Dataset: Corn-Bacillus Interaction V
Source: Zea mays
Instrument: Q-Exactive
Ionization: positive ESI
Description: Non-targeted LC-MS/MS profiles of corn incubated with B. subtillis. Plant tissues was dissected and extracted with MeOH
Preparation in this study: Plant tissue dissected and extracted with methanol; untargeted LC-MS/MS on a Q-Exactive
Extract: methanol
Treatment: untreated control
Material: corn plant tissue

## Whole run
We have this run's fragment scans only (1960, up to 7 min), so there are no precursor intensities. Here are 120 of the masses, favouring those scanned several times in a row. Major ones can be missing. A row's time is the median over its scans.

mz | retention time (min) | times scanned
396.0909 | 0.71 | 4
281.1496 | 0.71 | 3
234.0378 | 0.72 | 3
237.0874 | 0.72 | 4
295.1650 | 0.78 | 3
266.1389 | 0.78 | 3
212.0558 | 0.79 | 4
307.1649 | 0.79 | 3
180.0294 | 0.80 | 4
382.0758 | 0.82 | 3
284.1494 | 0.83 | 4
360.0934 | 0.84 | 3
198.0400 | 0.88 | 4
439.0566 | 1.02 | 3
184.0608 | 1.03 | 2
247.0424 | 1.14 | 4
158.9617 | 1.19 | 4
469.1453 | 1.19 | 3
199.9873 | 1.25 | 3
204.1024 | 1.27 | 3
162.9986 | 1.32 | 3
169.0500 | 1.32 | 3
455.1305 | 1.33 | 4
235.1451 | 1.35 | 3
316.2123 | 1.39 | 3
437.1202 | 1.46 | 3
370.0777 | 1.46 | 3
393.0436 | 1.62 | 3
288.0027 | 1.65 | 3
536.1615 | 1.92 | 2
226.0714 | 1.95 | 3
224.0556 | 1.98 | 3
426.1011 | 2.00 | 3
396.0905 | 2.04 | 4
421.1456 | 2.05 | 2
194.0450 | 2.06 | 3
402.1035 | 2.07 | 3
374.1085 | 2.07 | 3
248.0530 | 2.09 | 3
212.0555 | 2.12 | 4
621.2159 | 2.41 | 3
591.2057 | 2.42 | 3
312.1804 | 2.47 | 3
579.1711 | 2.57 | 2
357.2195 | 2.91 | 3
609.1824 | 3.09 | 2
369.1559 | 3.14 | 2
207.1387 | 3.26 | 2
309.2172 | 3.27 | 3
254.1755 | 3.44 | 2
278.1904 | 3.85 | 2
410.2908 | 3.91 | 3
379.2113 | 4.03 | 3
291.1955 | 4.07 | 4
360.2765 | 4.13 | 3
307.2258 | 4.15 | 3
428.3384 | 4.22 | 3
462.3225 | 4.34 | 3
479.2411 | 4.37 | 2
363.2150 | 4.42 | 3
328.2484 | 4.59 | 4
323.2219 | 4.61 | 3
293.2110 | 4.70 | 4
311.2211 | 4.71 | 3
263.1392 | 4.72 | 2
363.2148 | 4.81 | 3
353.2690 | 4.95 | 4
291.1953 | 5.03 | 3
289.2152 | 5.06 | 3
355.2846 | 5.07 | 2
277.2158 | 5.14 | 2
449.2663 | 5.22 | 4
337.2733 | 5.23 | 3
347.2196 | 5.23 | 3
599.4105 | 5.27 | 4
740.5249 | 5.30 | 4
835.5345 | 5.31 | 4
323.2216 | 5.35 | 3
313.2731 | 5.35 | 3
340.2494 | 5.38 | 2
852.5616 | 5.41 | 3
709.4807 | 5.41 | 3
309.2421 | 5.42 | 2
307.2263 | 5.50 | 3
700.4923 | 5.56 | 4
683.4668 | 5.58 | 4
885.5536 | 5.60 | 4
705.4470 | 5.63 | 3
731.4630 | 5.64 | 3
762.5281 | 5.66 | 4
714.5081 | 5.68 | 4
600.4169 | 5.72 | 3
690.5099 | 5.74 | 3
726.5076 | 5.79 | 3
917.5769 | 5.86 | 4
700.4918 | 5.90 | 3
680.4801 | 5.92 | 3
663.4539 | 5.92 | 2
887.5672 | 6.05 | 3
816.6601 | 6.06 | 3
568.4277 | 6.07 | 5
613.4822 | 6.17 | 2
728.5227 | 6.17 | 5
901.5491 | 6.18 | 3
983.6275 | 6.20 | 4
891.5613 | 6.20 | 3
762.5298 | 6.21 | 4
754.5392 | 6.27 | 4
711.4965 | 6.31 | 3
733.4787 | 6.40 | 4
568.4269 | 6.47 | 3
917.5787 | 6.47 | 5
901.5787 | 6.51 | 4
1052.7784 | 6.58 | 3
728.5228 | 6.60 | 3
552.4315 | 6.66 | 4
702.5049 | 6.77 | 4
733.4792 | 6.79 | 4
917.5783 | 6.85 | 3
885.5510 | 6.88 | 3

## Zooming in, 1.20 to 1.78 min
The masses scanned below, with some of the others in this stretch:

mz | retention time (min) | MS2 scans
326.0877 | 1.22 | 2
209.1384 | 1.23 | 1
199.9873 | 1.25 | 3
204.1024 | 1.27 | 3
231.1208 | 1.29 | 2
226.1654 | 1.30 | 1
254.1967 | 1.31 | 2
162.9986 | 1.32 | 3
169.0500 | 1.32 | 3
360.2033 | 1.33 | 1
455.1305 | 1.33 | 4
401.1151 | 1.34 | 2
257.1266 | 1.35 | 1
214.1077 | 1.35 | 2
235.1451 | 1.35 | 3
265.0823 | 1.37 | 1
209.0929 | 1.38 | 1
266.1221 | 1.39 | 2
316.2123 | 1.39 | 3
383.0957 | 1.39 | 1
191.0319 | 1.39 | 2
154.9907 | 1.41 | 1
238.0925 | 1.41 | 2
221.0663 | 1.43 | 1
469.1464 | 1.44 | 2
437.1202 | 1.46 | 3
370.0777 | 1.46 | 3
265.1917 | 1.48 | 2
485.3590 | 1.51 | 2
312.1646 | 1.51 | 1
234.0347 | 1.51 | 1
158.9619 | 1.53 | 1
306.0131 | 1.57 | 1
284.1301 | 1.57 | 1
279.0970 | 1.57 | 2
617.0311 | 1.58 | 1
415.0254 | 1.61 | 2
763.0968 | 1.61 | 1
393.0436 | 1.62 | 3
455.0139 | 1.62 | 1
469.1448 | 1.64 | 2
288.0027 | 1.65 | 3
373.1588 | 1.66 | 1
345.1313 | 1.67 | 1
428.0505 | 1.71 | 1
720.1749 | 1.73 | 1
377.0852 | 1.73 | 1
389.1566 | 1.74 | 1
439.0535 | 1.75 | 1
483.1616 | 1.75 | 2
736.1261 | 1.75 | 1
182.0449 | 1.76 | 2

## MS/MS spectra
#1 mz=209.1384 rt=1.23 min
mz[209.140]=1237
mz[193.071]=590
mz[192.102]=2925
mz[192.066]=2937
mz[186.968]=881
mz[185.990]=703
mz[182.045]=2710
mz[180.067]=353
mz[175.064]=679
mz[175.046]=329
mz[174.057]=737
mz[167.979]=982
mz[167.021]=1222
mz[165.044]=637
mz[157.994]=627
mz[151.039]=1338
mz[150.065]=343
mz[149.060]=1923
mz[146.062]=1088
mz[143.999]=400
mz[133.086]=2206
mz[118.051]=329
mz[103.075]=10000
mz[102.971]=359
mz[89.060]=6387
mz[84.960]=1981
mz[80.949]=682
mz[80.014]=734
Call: Tentatively COCCOCCOCCOCCO (C9H20O5, [M+H]+). Likely class: Organooxygen compounds.
Peak formulas, by exact mass:
89.060 = C4H9O2+
103.075 = C5H11O2+
133.086 = C6H13O3+ loss of C3H8O2
209.140 = C9H21O5+ precursor
Chance of each structure for C9H20O5 [M+H]+:
COCCOCCOCCOCCO, p=0.67
other, p=0.33

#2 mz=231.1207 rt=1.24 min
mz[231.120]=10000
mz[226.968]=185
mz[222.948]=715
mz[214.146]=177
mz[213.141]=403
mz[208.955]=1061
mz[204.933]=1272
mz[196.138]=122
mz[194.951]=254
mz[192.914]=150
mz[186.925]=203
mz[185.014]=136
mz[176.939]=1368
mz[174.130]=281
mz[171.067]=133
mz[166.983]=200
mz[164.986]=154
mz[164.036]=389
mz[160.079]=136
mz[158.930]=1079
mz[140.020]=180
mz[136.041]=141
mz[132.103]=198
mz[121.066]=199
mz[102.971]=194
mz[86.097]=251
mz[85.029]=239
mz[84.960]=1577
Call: Comes out with scan 1, and the two masses fit one molecule, C9H20O5, as [M+H]+ there and [M+Na]+ here. From this scan alone: Fragments with one fitting formula: 86.097 C5H12N+. Commonly read as 86.097 (leucine or isoleucine immonium), though other structures fit.

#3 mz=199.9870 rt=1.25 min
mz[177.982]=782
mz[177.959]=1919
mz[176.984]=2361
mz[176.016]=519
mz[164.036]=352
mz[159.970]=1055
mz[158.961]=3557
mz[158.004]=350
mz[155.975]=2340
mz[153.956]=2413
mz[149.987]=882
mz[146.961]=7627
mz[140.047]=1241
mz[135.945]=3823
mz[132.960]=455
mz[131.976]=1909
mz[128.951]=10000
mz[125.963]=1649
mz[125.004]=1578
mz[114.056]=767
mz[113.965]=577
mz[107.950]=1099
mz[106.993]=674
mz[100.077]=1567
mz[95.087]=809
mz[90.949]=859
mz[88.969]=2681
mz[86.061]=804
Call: Reads as inorganic or metal-containing ion.

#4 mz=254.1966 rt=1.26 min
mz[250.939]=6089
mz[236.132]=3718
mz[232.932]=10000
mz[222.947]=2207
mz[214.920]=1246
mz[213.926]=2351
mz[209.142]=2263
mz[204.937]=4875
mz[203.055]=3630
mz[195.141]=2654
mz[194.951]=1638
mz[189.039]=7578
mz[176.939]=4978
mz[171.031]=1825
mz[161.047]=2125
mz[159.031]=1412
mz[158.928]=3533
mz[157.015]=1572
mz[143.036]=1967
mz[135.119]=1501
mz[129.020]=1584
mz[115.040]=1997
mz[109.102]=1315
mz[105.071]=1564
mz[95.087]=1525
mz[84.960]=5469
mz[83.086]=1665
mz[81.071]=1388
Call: Tentative composition C11H28NO5+. A better scan would help confirm this. Some main peaks are unassigned, so the spectrum may be mixed.

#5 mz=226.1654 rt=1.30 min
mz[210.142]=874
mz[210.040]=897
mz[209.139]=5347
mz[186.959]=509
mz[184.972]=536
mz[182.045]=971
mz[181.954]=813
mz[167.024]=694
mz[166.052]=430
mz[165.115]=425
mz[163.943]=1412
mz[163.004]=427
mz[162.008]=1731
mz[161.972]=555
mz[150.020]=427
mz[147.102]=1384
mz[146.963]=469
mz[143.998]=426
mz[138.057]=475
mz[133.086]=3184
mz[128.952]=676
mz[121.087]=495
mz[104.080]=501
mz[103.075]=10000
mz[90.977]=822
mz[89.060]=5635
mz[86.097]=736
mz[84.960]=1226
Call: Comes out with scan 1, and together they fit one molecule, C9H20O5, as [M+H]+ there and [M+NH4]+ here. Tentatively COCCOCCOCCOCCO (C9H20O5, [M+NH4]+). Likely class: Organooxygen compounds.
Peak formulas, by exact mass:
89.060 = C4H9O2+
103.075 = C5H11O2+
133.086 = C6H13O3+
147.102 = C7H15O3+
209.139 = C9H21O5+ loss of NH3
Chance of each structure for C9H20O5 [M+NH4]+:
COCCOCCOCCOCCO, p=0.63
other, p=0.37

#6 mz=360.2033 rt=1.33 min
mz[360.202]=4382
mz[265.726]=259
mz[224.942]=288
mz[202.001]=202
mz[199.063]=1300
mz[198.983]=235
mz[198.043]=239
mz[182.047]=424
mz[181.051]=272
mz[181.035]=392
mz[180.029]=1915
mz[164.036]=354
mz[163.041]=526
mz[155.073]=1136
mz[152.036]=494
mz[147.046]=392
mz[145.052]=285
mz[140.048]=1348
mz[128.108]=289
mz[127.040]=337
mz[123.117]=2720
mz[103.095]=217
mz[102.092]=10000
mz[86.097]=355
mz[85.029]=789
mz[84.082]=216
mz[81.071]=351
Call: Tentative composition C17H30NO7+. A better scan would help confirm this.
Peak formulas, by exact mass:
85.029 = C4H5O2+
102.092 = C5H12NO+
123.117 = C9H15+
155.073 = C11H9N+•
180.029 = C8H6NO4+
360.202 = C17H30NO7+ precursor

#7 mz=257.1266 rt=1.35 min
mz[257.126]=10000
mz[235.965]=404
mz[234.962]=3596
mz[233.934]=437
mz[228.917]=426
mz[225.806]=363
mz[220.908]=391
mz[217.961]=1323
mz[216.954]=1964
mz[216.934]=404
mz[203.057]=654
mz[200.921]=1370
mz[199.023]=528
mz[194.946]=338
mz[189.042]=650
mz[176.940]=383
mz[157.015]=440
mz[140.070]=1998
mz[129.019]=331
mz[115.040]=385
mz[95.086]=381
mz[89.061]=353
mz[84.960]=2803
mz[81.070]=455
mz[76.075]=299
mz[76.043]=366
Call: Composition C13H18N2NaO2+; not identified further. This ion alone may not settle the call.

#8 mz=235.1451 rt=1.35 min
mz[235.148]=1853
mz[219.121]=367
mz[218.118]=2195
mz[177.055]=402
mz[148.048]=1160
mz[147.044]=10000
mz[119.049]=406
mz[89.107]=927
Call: Formula C13H18N2O2, ion [M+H]+. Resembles Coumaroyl putrescin (NCCCCNC(=O)C=Cc1ccc(O)cc1) but not peak for peak; possibly an isomer. (Phenylpropanoids and polyketides > Cinnamic acids and derivatives).
Peak formulas, by exact mass:
89.107 = C4H13N2+
119.049 = C8H7O+
147.044 = C9H7O2+ loss of C4H12N2
218.118 = C13H16NO2+ loss of NH3

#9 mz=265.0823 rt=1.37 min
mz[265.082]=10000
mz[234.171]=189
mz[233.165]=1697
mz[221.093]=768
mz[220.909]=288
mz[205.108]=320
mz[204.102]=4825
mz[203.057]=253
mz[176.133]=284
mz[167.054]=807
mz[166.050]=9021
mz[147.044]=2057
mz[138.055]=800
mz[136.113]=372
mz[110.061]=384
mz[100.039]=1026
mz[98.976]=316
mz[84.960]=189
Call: Tentative composition C12H13N2O5+.
Peak formulas, by exact mass:
100.039 = C4H6NO2+
138.055 = C7H8NO2+
147.044 = C9H7O2+
166.050 = C8H8NO3+ loss of C4H5NO2
221.093 = C11H13N2O3+ loss of CO2
265.082 = C12H13N2O5+ precursor

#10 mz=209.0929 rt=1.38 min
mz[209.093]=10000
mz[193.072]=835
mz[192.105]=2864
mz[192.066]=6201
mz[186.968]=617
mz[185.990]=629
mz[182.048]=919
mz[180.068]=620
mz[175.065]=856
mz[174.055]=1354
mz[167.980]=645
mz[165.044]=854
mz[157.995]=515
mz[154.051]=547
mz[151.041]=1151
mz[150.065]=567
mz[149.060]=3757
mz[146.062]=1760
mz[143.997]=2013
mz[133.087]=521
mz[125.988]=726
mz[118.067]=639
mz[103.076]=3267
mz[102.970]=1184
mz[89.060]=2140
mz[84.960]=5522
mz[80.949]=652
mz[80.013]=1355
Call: Ion C10H13N2O3+, likely [M+H]+ of C10H12N2O3; structure open.

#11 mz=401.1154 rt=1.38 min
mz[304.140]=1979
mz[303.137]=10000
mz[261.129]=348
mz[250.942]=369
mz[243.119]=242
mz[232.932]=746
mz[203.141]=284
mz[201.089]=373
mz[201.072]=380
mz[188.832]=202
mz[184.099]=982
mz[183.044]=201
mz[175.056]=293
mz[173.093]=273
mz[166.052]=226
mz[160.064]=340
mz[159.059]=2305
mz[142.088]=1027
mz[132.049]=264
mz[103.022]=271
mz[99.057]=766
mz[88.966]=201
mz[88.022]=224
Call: Tentatively S-acetylphosphopantotheine, CC(=O)SCCNC(=O)CCNC(=O)C(O)C(C)(C)COP(=O)(O)O (C13H25N2O8PS, [M+H]+). Likely class: Carboxylic acids and derivatives.
Peak formulas, by exact mass:
159.059 = C6H11N2OS+
303.137 = C13H23N2O4S+ loss of H3PO4
Chance of each structure for C13H25N2O8PS [M+H]+:
S-acetylphosphopantotheine, CC(=O)SCCNC(=O)CCNC(=O)C(O)C(C)(C)COP(=O)(O)O, p=0.67
other, p=0.33

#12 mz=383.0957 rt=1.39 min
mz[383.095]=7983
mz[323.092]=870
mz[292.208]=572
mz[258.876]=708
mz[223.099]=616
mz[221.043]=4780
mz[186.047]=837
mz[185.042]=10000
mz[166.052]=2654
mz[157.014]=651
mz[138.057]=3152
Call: Ion C15H20NaO10+, likely [M+Na]+ of C15H20O10; structure open. A better scan would help confirm this.
Peak formulas, by exact mass:
185.042 = C6H10NaO5+
221.043 = C9H10NaO5+
383.095 = C15H20NaO10+ precursor

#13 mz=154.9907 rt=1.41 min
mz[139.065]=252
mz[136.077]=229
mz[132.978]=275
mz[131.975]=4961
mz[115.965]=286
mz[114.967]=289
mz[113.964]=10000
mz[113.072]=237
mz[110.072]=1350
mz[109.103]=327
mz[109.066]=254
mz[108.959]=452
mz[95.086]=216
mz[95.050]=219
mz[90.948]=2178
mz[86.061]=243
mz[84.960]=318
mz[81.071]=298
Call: Reads as inorganic or metal-containing ion.

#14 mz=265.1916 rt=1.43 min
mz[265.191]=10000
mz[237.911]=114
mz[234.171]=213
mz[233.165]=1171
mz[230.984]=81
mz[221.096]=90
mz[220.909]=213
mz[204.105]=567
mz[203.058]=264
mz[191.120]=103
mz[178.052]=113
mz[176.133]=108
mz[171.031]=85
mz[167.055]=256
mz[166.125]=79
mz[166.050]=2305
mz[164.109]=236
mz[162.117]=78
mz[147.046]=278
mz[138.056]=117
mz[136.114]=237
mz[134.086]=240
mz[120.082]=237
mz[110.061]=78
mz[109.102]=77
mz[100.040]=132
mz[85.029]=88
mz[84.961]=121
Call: Composition C15H25N2O2+; not identified further. A better scan would help confirm this.

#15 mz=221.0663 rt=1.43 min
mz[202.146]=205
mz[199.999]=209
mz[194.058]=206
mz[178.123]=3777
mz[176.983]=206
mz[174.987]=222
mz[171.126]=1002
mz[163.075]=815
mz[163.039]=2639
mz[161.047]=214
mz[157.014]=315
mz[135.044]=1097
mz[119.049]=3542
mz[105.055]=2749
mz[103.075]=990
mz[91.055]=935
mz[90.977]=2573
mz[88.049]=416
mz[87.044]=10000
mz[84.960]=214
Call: Tentative composition C8H13O7+. This ion alone may not settle the call.

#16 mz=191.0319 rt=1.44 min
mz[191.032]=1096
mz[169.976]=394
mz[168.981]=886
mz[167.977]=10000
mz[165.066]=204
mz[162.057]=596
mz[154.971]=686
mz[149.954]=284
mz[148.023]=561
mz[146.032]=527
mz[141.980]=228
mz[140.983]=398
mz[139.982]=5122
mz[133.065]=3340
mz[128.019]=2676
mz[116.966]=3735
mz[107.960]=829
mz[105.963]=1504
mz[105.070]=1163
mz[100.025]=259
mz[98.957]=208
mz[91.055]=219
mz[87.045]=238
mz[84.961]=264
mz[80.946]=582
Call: Composition C8H8NaO4+; not identified further. This ion alone may not settle the call. Some main peaks are unassigned, so the spectrum may be mixed.

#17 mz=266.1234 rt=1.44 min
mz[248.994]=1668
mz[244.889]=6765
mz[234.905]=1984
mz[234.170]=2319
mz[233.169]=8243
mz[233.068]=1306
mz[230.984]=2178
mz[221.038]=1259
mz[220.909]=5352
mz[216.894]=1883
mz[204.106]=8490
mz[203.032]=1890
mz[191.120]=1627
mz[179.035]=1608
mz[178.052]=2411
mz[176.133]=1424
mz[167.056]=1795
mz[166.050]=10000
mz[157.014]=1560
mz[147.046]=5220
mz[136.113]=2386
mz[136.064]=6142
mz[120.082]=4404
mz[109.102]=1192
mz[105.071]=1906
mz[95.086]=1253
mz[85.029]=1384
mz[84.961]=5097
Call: Fragments with one fitting formula: 109.102 C8H13+, 95.086 C7H11+, 85.029 C4H5O2+.

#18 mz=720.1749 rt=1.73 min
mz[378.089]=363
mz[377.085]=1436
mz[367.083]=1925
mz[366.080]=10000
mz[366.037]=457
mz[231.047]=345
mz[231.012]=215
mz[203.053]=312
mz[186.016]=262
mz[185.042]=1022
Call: Candidate ion formulas, none certain: C30H35NNaO18+, score 0.41.

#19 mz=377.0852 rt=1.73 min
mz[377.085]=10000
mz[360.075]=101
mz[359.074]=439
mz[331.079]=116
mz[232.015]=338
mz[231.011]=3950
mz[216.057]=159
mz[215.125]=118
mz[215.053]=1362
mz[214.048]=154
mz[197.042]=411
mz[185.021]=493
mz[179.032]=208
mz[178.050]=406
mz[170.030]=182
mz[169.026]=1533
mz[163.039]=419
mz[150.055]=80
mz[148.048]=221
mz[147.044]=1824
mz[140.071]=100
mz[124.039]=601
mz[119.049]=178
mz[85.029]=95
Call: Tentatively Chlorogenic Acid, O=C(C=Cc1ccc(O)c(O)c1)OC1CC(O)(C(=O)O)CC(O)C1O (C16H18O9, [M+Na]+). Likely class: Organooxygen compounds.
Peak formulas, by exact mass:
119.049 = C8H7O+
147.044 = C9H7O2+
163.039 = C9H7O3+
169.026 = C9H6NaO2+
179.032 = C7H8NaO4+
185.021 = C9H6NaO3+
197.042 = C7H10NaO5+
215.053 = C7H12NaO6+
231.011 = C6H8NaO8+
359.074 = C16H16NaO8+ loss of H2O
377.085 = C16H18NaO9+ precursor
Chance of each structure for C16H18O9 [M+Na]+:
Chlorogenic Acid, O=C(C=Cc1ccc(O)c(O)c1)OC1CC(O)(C(=O)O)CC(O)C1O, p=0.60
Cryptochlorogenic acid, O=C(C=Cc1ccc(O)c(O)c1)OC1C(O)CC(O)(C(=O)O)CC1O, p=0.09
1-Caffeoylquinic acid, O=C(C=Cc1ccc(O)c(O)c1)OC1(C(=O)O)CC(O)C(O)C(O)C1, p=0.03
other, p=0.28

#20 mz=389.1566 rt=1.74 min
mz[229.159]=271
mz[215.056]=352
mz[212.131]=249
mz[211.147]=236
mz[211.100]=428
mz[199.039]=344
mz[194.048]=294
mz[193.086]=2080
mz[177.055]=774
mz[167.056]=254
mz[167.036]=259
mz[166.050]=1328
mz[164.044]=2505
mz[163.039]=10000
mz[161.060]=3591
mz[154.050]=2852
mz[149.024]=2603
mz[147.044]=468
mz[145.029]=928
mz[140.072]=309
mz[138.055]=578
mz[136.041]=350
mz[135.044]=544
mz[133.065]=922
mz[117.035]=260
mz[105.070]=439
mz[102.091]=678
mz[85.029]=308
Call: Fragments with one fitting formula: 154.050 C7H8NO3+, 138.055 C7H8NO2+, 102.091 C5H12NO+. Candidate ion formulas, none certain: C17H29N2O4S2+, score 0.19.

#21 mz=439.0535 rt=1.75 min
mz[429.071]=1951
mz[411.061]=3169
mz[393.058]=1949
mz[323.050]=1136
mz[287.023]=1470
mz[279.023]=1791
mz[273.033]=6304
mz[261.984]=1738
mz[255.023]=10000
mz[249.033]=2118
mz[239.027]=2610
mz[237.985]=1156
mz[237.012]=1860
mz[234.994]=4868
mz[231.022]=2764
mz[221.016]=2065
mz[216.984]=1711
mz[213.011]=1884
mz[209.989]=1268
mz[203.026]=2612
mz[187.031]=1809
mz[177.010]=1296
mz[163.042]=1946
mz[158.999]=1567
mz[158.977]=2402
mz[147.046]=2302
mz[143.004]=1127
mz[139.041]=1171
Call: Reads as metal adduct ion. A better scan would help confirm this.

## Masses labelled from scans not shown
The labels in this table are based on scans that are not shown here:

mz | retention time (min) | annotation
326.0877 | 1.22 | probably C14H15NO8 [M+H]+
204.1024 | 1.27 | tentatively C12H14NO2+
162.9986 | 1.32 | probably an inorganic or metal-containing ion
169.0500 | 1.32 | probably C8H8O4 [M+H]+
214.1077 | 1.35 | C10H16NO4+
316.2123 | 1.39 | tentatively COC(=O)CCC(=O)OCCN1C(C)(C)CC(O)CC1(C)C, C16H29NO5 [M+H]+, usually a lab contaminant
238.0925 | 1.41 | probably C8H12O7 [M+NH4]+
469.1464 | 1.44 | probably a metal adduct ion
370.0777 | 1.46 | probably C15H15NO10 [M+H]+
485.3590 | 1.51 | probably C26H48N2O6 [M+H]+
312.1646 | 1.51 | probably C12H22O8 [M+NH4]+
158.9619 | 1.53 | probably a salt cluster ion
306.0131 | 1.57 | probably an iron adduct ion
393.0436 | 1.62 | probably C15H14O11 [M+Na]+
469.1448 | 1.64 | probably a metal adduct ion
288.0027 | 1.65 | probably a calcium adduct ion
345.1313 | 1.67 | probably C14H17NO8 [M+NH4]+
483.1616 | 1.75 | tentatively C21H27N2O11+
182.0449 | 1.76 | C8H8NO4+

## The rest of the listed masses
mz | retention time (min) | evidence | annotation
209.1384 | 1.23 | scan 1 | tentatively COCCOCCOCCOCCO, C9H20O5 [M+H]+, usually a lab contaminant
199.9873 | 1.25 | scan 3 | probably an inorganic or metal-containing ion
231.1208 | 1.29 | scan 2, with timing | probably [M+Na]+ of the molecule that gives 209.1384 (tentatively COCCOCCOCCOCCO), usually a lab contaminant
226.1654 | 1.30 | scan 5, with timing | probably [M+NH4]+ of the molecule that gives 209.1384 (tentatively COCCOCCOCCOCCO), usually a lab contaminant
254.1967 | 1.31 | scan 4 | tentatively C11H28NO5+ (the spectrum may be mixed)
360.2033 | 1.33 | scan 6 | tentatively C17H30NO7+
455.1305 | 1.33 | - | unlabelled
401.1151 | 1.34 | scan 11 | tentatively S-acetylphosphopantotheine, C13H25N2O8PS [M+H]+
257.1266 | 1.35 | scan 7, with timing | probably [M+Na]+ of the molecule that gives 235.1451 (tentatively Coumaroyl putrescin or an isomer)
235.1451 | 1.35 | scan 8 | tentatively Coumaroyl putrescin or an isomer, C13H18N2O2 [M+H]+
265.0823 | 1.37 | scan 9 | tentatively C12H13N2O5+
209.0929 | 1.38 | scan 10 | probably C10H12N2O3 [M+H]+
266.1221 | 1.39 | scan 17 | unlabelled
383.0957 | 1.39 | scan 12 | probably C15H20O10 [M+Na]+
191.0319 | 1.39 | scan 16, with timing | probably [M+Na]+ of the molecule that gives 169.0500 (C8H8O4)
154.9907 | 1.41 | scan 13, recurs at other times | probably an inorganic or metal-containing ion (perhaps background, or a peak's tail)
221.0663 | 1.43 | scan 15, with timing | probably [M+H]+ of the molecule that gives 238.0925 (C8H12O7)
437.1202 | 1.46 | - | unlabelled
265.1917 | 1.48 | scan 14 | probably C15H25N2O2+
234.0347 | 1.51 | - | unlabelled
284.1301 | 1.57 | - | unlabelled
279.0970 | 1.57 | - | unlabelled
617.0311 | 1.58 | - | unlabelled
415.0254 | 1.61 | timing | probably [M+2Na-H]+ of the molecule that gives 393.0436 (C15H14O11)
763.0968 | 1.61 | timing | probably [2M+Na]+ of the molecule that gives 393.0436 (C15H14O11)
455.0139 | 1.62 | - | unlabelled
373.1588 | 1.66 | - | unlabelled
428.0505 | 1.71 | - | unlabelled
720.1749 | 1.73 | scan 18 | unlabelled
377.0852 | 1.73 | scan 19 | tentatively Chlorogenic Acid, C16H18O9 [M+Na]+
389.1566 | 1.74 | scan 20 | unlabelled
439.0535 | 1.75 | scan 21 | probably a metal adduct ion
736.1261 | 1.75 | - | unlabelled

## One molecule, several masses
- At 1.23 min, 3 masses probably come from one molecule, tentatively COCCOCCOCCOCCO (C9H20O5), usually a lab contaminant: 209.1384 [M+H]+, 231.1208 [M+Na]+ and 226.1654 [M+NH4]+.
- At 1.32 min, 2 masses probably come from one molecule, C8H8O4: 169.0500 [M+H]+ and 191.0319 [M+Na]+.
- At 1.35 min, 2 masses probably come from one molecule, tentatively Coumaroyl putrescin or an isomer (C13H18N2O2): 235.1451 [M+H]+ and 257.1266 [M+Na]+.
- At 1.41 min, 2 masses probably come from one molecule, C8H12O7: 238.0925 [M+NH4]+ and 221.0663 [M+H]+.
- At 1.62 min, 3 masses probably come from one molecule, C15H14O11: 393.0436 [M+Na]+, 415.0254 [M+2Na-H]+ and 763.0968 [2M+Na]+.